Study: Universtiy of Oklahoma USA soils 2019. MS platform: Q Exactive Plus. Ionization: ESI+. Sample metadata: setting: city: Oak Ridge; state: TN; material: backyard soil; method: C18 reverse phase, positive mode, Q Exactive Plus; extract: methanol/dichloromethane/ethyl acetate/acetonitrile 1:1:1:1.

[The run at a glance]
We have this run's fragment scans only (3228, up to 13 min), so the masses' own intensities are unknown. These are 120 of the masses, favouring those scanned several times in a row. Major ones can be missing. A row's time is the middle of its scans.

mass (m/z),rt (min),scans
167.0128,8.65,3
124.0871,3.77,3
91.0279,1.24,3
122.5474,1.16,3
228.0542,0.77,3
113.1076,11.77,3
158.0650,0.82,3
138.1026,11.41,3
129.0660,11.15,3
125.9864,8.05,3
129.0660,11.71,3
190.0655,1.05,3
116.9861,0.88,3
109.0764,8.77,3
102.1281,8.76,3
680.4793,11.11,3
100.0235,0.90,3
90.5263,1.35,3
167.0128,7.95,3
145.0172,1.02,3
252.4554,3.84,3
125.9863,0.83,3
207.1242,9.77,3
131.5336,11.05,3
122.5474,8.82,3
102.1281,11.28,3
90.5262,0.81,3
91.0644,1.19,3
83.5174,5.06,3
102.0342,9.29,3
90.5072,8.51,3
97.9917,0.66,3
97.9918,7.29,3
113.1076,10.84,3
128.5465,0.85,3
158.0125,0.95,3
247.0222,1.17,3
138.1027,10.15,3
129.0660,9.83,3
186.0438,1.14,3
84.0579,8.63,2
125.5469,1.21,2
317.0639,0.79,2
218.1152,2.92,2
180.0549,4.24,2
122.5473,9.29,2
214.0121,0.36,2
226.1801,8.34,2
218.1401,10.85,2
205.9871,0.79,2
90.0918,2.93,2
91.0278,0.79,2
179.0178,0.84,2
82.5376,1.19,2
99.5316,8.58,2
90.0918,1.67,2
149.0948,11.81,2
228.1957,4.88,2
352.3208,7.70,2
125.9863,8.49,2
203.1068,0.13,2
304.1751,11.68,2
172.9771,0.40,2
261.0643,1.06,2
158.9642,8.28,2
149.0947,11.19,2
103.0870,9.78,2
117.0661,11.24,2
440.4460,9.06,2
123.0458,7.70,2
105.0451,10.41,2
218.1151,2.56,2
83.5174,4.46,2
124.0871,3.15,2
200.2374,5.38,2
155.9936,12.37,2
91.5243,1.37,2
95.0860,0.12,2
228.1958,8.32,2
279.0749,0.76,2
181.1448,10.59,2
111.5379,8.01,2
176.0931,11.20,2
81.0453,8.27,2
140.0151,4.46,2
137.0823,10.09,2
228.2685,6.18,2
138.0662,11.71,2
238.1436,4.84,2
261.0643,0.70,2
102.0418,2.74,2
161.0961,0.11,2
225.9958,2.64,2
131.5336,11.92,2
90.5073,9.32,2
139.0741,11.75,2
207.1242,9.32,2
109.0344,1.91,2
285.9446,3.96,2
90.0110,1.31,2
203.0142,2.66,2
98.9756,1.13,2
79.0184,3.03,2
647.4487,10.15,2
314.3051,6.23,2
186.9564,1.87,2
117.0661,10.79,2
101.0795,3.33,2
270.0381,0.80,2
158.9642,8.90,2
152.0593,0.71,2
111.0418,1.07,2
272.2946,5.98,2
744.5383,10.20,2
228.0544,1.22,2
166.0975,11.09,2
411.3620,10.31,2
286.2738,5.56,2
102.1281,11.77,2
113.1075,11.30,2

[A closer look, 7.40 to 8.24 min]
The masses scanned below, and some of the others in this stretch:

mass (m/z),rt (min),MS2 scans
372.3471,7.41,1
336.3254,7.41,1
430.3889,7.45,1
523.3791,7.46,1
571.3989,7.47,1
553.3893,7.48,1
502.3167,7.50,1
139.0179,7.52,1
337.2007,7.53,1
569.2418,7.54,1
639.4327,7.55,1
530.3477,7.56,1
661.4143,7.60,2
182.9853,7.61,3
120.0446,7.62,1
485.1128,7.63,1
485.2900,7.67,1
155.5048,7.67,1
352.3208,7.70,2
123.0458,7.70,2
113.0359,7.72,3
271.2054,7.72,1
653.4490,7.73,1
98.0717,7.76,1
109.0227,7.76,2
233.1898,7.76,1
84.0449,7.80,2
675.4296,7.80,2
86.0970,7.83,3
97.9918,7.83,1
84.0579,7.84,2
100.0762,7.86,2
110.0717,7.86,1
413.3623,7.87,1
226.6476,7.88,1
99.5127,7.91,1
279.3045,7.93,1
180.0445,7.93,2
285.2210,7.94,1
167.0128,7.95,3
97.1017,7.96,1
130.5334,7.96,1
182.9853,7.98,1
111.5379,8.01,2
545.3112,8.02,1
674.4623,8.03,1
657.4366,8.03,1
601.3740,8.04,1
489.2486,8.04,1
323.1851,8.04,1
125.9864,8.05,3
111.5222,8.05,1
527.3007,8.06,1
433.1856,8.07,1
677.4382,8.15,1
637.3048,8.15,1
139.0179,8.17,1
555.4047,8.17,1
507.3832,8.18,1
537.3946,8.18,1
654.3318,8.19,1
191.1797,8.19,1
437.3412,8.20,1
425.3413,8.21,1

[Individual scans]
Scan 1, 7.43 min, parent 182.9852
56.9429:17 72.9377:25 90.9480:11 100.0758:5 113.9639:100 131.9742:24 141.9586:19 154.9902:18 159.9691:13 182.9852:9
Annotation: Reads as inorganic or metal-containing ion.

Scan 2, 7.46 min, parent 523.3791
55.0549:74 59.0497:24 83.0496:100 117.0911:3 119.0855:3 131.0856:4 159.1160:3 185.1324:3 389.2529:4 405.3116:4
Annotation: Ion formula C34H51O4+; adduct and structure open.
Peak formulas, by exact mass:
  83.0496 C5H7O+
  59.0497 C3H7O+
  55.0549 C4H7+

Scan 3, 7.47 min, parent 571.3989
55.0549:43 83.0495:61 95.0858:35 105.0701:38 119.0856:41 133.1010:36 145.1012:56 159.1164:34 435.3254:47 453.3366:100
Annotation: Ion formula C35H55O6+; adduct and structure open.
Peak formulas, by exact mass:
  453.3366 C30H45O3+ (loss of C5H10O3)
  435.3254 C30H43O2+ (loss of C5H12O4)
  159.1164 C12H15+
  145.1012 C11H13+
  133.1010 C10H13+
  119.0856 C9H11+
  105.0701 C8H9+
  95.0858 C7H11+
  83.0495 C5H7O+
  55.0549 C4H7+

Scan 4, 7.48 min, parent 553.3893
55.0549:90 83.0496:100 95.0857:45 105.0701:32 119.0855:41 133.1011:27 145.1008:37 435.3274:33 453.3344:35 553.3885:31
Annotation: Ion formula C35H53O5+; adduct and structure open.
Peak formulas, by exact mass:
  553.3885 C35H53O5+ (precursor)
  435.3274 C30H43O2+ (loss of C5H10O3)
  145.1008 C11H13+
  133.1011 C10H13+
  119.0855 C9H11+
  105.0701 C8H9+
  95.0857 C7H11+
  83.0496 C5H7O+
  55.0549 C4H7+

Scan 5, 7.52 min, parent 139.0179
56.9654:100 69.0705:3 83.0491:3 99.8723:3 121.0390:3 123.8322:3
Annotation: Reads as calcium adduct ion (CaC4H7N2O+).

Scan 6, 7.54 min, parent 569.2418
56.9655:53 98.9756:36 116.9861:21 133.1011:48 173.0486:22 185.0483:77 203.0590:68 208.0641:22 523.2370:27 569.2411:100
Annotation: Precursor loses CH2O2 to 523.2370. By mass alone: 133.1011 C10H13+.

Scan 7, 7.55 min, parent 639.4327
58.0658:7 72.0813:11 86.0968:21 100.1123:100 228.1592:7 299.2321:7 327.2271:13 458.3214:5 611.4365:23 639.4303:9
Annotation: Likely formula C33H58N4O8 ([M+H]+, ion C33H59N4O8+).
Peak formulas, by exact mass:
  639.4303 C33H59N4O8+ (precursor)
  611.4365 C32H59N4O7+ (loss of CO)
  458.3214 C23H44N3O6+ (loss of C10H15NO2)
  327.2271 C17H31N2O4+
  299.2321 C16H31N2O3+
  228.1592 C12H22NO3+
  100.1123 C6H14N+
  86.0968 C5H12N+
  72.0813 C4H10N+
  58.0658 C3H8N+

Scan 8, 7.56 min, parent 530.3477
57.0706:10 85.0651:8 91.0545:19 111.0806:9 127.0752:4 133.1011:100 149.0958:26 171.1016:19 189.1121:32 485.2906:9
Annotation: Likely formula C31H44O6 ([M+NH4]+, ion C31H48NO6+).
Peak formulas, by exact mass:
  485.2906 C29H41O6+ (loss of C2H7N)
  189.1121 C9H17O4+
  171.1016 C9H15O3+
  149.0958 C10H13O+
  133.1011 C10H13+
  127.0752 C7H11O2+
  111.0806 C7H11O+
  91.0545 C7H7+
  85.0651 C5H9O+
  57.0706 C4H9+

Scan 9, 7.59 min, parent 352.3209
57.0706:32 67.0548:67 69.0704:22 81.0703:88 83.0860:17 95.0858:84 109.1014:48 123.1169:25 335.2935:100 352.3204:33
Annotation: A weak lead: FA 22:3, C22H38O2, [M+NH4]+.
Peak formulas, by exact mass:
  352.3204 C22H42NO2+ (precursor)
  335.2935 C22H39O2+ (loss of NH3)
  123.1169 C9H15+
  109.1014 C8H13+
  95.0858 C7H11+
  83.0860 C6H11+
  81.0703 C6H9+
  69.0704 C5H9+
  67.0548 C5H7+
  57.0706 C4H9+

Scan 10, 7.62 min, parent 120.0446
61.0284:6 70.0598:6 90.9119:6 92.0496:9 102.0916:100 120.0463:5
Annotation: By mass alone: 92.0496 C6H6N+.

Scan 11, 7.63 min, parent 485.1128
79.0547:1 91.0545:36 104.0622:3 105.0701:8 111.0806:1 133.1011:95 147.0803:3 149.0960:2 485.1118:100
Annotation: Formula candidates: C17H25O16+, score 0.68; C21H25O11S+, score 0.08. If right, neutral C17H24O16, [M+H]+. Assuming C17H25O16+: assigned product ions: 133.1011 C10H13+, 105.0701 C8H9+, 91.0545 C7H7+.

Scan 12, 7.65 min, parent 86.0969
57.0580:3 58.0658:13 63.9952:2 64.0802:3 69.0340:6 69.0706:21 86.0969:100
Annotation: Likely formula C5H11N ([M+H]+, ion C5H12N+).
Structure candidates for C5H11N [M+H]+, most likely first:
  Piperidine, C1CCNCC1, p=0.40
  3-methylbutan-1-imine, CC(C)CC=N, p=0.10
  2-methylbutan-1-imine, CCC(C)C=N, p=0.04
  none of these, p=0.46
Peak formulas, by exact mass:
  86.0969 C5H12N+ (precursor)
  69.0706 C5H9+ (loss of NH3)
  58.0658 C3H8N+ (loss of C2H4)

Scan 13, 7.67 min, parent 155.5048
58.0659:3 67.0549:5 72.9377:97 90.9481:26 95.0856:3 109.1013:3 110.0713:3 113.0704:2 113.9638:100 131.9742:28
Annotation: Reads as inorganic or metal-containing ion.

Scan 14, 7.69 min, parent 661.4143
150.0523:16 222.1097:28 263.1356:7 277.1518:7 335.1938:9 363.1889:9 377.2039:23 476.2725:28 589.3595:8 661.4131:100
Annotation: Appears at about the same time as scan 7, and together they fit one molecule, C33H58N4O8, as [M+H]+ there and [M+Na]+ here. The ion is then C33H58N4NaO8+.
Structure candidates for C33H58N4O8 [M+Na]+, most likely first:
  Sporidesmolide-I, CC(C)CC1N=C(O)C(C(C)C)N=C(O)C(C(C)C)OC(=O)C(CC(C)C)N(C)C(=O)C(C(C)C)N=C(O)C(C(C)C)OC1=O, p=0.16
  CC(C)CC1NC(=O)C(C(C)C)NC(=O)CC(C)COC(=O)C(CC(C)C)N(C)C(=O)C(C(C)C)NC(=O)C(C(C)C)OC1=O, p=0.14
  none of these, p=0.70
Peak formulas, by exact mass:
  661.4131 C33H58N4NaO8+ (precursor)
  476.2725 C23H39N3NaO6+ (loss of C10H19NO2)
  150.0523 C6H9NNaO2+

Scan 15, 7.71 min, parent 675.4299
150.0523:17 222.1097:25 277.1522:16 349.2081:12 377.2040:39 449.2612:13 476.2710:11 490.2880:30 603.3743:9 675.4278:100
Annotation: Tentative composition C34H60N4NaO8+.
Peak formulas, by exact mass:
  675.4278 C34H60N4NaO8+ (precursor)
  490.2880 C24H41N3NaO6+ (loss of C10H19NO2)

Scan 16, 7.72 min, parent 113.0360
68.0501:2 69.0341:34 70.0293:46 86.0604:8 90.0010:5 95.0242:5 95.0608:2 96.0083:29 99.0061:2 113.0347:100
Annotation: [M+H]+ of C4H4N2O2; best candidate, uncertain: Uracil, O=c1cc[nH]c(=O)[nH]1.
Structure candidates for C4H4N2O2 [M+H]+, most likely first:
  Uracil, O=c1cc[nH]c(=O)[nH]1, p=0.52
  none of these, p=0.48
Peak formulas, by exact mass:
  113.0347 C4H5N2O2+ (precursor)
  96.0083 C4H2NO2+ (loss of NH3)
  95.0242 C4H3N2O+ (loss of H2O)
  70.0293 C3H4NO+ (loss of HNCO)

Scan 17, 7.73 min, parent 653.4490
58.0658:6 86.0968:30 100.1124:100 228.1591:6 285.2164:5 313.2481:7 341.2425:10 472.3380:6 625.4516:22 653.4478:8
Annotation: [M+H]+ of C34H60N4O8; a weak lead is Sporidesmolide II, CCC(C)C1N=C(O)C(C(C)C)OC(=O)C(CC(C)C)N(C)C(=O)C(C(C)C)N=C(O)C(C(C)C)OC(=O)C(CC(C)C)N=C1O or something close to it.
Peak formulas, by exact mass:
  653.4478 C34H61N4O8+ (precursor)
  625.4516 C33H61N4O7+ (loss of CO)
  472.3380 C24H46N3O6+ (loss of C10H15NO2)
  341.2425 C18H33N2O4+
  313.2481 C17H33N2O3+
  285.2164 C15H29N2O3+
  228.1591 C12H22NO3+
  100.1124 C6H14N+
  86.0968 C5H12N+
  58.0658 C3H8N+

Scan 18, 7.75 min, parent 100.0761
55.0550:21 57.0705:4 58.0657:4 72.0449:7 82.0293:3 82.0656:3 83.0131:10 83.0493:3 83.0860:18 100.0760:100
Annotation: Likely formula C5H9NO ([M+H]+, ion C5H10NO+).
Peak formulas, by exact mass:
  100.0760 C5H10NO+ (precursor)
  83.0493 C5H7O+ (loss of NH3)
  82.0656 C5H8N+ (loss of H2O)
  72.0449 C3H6NO+ (loss of C2H4)
  58.0657 C3H8N+ (loss of C2H2O)
  57.0705 C4H9+ (loss of HNCO)
  55.0550 C4H7+ (loss of CH3NO)

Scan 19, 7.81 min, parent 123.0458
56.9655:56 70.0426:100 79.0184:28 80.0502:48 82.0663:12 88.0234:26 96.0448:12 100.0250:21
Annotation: By mass alone: 79.0184 C5H3O+.

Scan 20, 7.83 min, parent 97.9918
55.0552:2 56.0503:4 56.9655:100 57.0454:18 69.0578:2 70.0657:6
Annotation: Reads as inorganic or metal-containing ion. This scan alone may not settle the call.

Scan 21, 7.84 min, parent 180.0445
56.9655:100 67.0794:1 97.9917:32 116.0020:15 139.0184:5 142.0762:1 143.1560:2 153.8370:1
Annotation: Reads as calcium adduct ion (CaC6H10N3O+).

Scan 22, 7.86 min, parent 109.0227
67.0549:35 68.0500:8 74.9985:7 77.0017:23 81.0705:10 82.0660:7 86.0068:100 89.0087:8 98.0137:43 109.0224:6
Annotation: No annotation.

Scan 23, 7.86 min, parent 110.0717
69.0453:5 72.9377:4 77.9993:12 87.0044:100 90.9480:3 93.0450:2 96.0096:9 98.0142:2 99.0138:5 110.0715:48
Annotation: Likely formula C5H7N3 ([M+H]+, ion C5H8N3+). Much of the strong signal is not assigned to this ion.

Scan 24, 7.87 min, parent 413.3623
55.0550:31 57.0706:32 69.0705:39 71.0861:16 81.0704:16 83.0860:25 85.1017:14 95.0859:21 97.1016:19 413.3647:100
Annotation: Ion formula C25H49O4+; adduct and structure open.
Peak formulas, by exact mass:
  413.3647 C25H49O4+ (precursor)
  97.1016 C7H13+
  95.0859 C7H11+
  85.1017 C6H13+
  83.0860 C6H11+
  81.0704 C6H9+
  71.0861 C5H11+
  69.0705 C5H9+
  57.0706 C4H9+
  55.0550 C4H7+

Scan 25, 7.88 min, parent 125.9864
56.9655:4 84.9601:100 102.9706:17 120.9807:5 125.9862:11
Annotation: Reads as calcium adduct ion (CaC3H4NO2+).

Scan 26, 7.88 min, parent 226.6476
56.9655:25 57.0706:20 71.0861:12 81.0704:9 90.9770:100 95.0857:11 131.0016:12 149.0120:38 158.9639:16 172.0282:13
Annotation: No annotation.

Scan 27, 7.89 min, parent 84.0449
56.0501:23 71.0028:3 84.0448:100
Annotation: Likely formula C4H5NO ([M+H]+, ion C4H6NO+).
Peak formulas, by exact mass:
  84.0448 C4H6NO+ (precursor)
  56.0501 C3H6N+ (loss of CO)

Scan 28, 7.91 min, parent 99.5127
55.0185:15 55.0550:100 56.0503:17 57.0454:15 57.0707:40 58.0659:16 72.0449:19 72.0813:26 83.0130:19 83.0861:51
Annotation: No annotation.

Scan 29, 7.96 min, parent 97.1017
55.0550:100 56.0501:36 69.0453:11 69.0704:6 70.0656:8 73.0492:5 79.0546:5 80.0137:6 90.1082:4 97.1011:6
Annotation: Ion formula C7H13+; adduct and structure open. This scan alone may not settle the call.
Peak formulas, by exact mass:
  97.1011 C7H13+ (precursor)
  69.0704 C5H9+ (loss of C2H4)
  55.0550 C4H7+ (loss of C3H6)

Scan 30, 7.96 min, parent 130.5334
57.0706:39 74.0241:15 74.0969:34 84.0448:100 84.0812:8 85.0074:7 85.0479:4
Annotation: Unassigned.

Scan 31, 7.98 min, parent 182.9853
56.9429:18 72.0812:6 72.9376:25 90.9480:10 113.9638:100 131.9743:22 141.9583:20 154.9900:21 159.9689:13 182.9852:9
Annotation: Reads as inorganic or metal-containing ion.

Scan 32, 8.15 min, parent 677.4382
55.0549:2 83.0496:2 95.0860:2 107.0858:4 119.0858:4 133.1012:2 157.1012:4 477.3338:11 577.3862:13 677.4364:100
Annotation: Formula candidates: C40H62NaO7+, score 0.10; C37H61N2O9+, score 0.08. By mass alone: 157.1012 C12H13+, 133.1012 C10H13+, 119.0858 C9H11+, 107.0858 C8H11+, 95.0860 C7H11+, 83.0496 C5H7O+, 55.0549 C4H7+.

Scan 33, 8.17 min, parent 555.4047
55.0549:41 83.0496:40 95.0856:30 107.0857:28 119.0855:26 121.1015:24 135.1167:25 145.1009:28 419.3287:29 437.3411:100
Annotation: Ion formula C35H55O5+; adduct and structure open.
Structure candidates for C35H56O6 [M+H-H2O]+, most likely first:
  CC=C(C)C(=O)OCC12C(O)CC3(C)C(=CCC4C5(C)CCC(O)C(C)(C)C5CCC43C)C1CC(C)(C)C(O)C2O, p=0.13
  barringtogenol-C 21-angelate, CC=C(C)C(=O)OC1C(O)C2(CO)C(O)CC3(C)C(=CCC4C5(C)CCC(O)C(C)(C)C5CCC43C)C2CC1(C)C, p=0.04
  none of these, p=0.83
Peak formulas, by exact mass:
  437.3411 C30H45O2+ (loss of C5H10O3)
  145.1009 C11H13+
  135.1167 C10H15+
  121.1015 C9H13+
  119.0855 C9H11+
  107.0857 C8H11+
  95.0856 C7H11+
  83.0496 C5H7O+
  55.0549 C4H7+

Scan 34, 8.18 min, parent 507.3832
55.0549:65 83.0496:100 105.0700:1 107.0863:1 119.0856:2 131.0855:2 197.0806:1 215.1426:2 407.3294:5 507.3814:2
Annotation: Formula candidates: C34H51O3+, score 0.79. If right, neutral C34H50O3, [M+H]+. Assuming C34H51O3+: fragment formulas: 407.3294 C29H43O+, 83.0496 C5H7O+, 55.0549 C4H7+.

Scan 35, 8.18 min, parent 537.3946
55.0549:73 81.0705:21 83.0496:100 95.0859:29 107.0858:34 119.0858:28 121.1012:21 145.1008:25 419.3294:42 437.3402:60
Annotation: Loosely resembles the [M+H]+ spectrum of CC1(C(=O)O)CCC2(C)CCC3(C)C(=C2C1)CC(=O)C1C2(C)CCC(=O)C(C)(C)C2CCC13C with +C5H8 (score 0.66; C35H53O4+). Formula candidates: C35H53O4+, score 0.79. If right, neutral C35H52O4, [M+H]+. Assuming C35H53O4+: peaks explained: 437.3402 C30H45O2+, 419.3294 C30H43O+, 145.1008 C11H13+, 121.1012 C9H13+, 119.0858 C9H11+, 107.0858 C8H11+, 95.0859 C7H11+, 83.0496 C5H7O+, 81.0705 C6H9+, 55.0549 C4H7+.

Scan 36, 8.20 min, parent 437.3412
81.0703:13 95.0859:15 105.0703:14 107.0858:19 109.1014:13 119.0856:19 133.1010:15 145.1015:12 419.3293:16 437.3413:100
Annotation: Ion formula C30H45O2+; adduct and structure open.
Peak formulas, by exact mass:
  437.3413 C30H45O2+ (precursor)
  419.3293 C30H43O+ (loss of H2O)
  145.1015 C11H13+
  133.1010 C10H13+
  119.0856 C9H11+
  109.1014 C8H13+
  107.0858 C8H11+
  105.0703 C8H9+
  95.0859 C7H11+
  81.0703 C6H9+

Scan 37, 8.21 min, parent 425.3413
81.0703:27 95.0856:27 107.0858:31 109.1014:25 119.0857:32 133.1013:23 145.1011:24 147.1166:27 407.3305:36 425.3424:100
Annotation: Ion formula C29H45O2+; adduct and structure open.
Peak formulas, by exact mass:
  425.3424 C29H45O2+ (precursor)
  407.3305 C29H43O+ (loss of H2O)
  147.1166 C11H15+
  145.1011 C11H13+
  133.1013 C10H13+
  119.0857 C9H11+
  109.1014 C8H13+
  107.0858 C8H11+
  95.0856 C7H11+
  81.0703 C6H9+

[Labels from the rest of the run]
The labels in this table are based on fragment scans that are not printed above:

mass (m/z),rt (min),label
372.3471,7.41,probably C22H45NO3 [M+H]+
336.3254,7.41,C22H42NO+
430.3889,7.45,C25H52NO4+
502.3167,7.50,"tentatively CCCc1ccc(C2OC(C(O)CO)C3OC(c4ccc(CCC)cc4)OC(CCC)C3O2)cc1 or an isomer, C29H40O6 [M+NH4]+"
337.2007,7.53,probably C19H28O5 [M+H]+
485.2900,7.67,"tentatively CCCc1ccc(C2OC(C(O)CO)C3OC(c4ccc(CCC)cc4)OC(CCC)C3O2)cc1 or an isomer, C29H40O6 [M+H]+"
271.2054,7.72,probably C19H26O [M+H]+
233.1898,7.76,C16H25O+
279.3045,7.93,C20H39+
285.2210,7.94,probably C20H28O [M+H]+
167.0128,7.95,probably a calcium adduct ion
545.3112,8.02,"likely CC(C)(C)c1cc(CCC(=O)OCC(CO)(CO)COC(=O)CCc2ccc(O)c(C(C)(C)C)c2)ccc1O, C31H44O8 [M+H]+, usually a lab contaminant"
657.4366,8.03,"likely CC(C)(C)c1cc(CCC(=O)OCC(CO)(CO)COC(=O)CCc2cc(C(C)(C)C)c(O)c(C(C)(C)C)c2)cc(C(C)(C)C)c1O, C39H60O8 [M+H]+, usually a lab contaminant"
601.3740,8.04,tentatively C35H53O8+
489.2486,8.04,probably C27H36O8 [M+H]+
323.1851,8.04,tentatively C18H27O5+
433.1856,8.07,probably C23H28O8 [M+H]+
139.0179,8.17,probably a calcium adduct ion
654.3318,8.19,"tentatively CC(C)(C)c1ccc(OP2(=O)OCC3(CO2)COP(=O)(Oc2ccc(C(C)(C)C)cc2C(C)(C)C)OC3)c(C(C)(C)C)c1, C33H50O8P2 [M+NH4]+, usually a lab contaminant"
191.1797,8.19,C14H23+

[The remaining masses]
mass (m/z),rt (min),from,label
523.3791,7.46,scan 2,C34H51O4+
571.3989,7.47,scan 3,C35H55O6+
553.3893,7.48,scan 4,C35H53O5+
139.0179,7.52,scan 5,probably a calcium adduct ion
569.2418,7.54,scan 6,not assigned
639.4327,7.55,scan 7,probably C33H58N4O8 [M+H]+
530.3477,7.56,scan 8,probably C31H44O6 [M+NH4]+
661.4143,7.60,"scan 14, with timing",probably [M+Na]+ of the molecule that gives 639.4327 (C33H58N4O8)
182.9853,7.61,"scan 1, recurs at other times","probably an inorganic or metal-containing ion (perhaps background, or a peak's tail)"
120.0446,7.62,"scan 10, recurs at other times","not assigned (perhaps background, or a peak's tail)"
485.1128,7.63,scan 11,not assigned
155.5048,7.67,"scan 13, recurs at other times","probably an inorganic or metal-containing ion (perhaps background, or a peak's tail)"
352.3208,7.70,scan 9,"tentatively FA 22:3, C22H38O2 [M+NH4]+"
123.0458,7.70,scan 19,not assigned
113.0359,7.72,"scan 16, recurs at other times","tentatively Uracil, C4H4N2O2 [M+H]+ (perhaps background, or a peak's tail)"
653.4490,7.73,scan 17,"tentatively Sporidesmolide II or an isomer, C34H60N4O8 [M+H]+"
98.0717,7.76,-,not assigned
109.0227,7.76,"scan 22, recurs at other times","not assigned (perhaps background, or a peak's tail)"
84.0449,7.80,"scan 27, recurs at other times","probably C4H5NO [M+H]+ (perhaps background, or a peak's tail)"
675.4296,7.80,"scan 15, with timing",probably [M+Na]+ of the molecule that gives 653.4490 (tentatively Sporidesmolide II or an isomer)
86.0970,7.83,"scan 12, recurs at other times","probably C5H11N [M+H]+ (perhaps background, or a peak's tail)"
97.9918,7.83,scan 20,probably an inorganic or metal-containing ion
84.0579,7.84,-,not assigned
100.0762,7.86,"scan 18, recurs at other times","probably C5H9NO [M+H]+ (perhaps background, or a peak's tail)"
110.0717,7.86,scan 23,probably C5H7N3 [M+H]+ (the spectrum may be mixed)
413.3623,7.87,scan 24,C25H49O4+
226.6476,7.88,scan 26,not assigned
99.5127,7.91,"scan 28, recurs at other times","not assigned (perhaps background, or a peak's tail)"
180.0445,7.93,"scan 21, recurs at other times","probably a calcium adduct ion (perhaps background, or a peak's tail)"
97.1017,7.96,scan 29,probably C7H13+
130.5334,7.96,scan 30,not assigned
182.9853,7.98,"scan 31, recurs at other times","probably an inorganic or metal-containing ion (perhaps background, or a peak's tail)"
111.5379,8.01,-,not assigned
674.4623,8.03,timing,"probably [M+NH4]+ of the molecule that gives 657.4366 (C39H60O8), usually a lab contaminant"
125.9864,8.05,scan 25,probably a calcium adduct ion
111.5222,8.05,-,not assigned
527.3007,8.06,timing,"probably [M+H-H2O]+ of the molecule that gives 545.3112 (C31H44O8), usually a lab contaminant"
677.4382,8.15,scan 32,not assigned
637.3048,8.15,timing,"probably [M+H]+ of the molecule that gives 654.3318 (C33H50O8P2), usually a lab contaminant"
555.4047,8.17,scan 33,C35H55O5+
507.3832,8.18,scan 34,not assigned
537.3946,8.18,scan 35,not assigned
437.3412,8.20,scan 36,C30H45O2+
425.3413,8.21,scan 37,C29H45O2+

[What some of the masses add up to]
- At 7.55 min, 2 masses probably come from one molecule, C33H58N4O8: 639.4327 [M+H]+ and 661.4143 [M+Na]+.
- At 7.73 min, 2 masses probably come from one molecule, tentatively Sporidesmolide II or an isomer (C34H60N4O8): 653.4490 [M+H]+ and 675.4296 [M+Na]+.
- At 8.02 min, 2 masses probably come from one molecule, likely CC(C)(C)c1cc(CCC(=O)OCC(CO)(CO)COC(=O)CCc2ccc(O)c(C(C)(C)C)c2)ccc1O (C31H44O8), usually a lab contaminant: 545.3112 [M+H]+ and 527.3007 [M+H-H2O]+.
- At 8.03 min, 2 masses probably come from one molecule, likely CC(C)(C)c1cc(CCC(=O)OCC(CO)(CO)COC(=O)CCc2cc(C(C)(C)C)c(O)c(C(C)(C)C)c2)cc(C(C)(C)C)c1O (C39H60O8), usually a lab contaminant: 657.4366 [M+H]+ and 674.4623 [M+NH4]+.
- At 8.19 min, 2 masses probably come from one molecule, tentatively CC(C)(C)c1ccc(OP2(=O)OCC3(CO2)COP(=O)(Oc2ccc(C(C)(C)C)cc2C(C)(C)C)OC3)c(C(C)(C)C)c1 (C33H50O8P2), usually a lab contaminant: 654.3318 [M+NH4]+ and 637.3048 [M+H]+.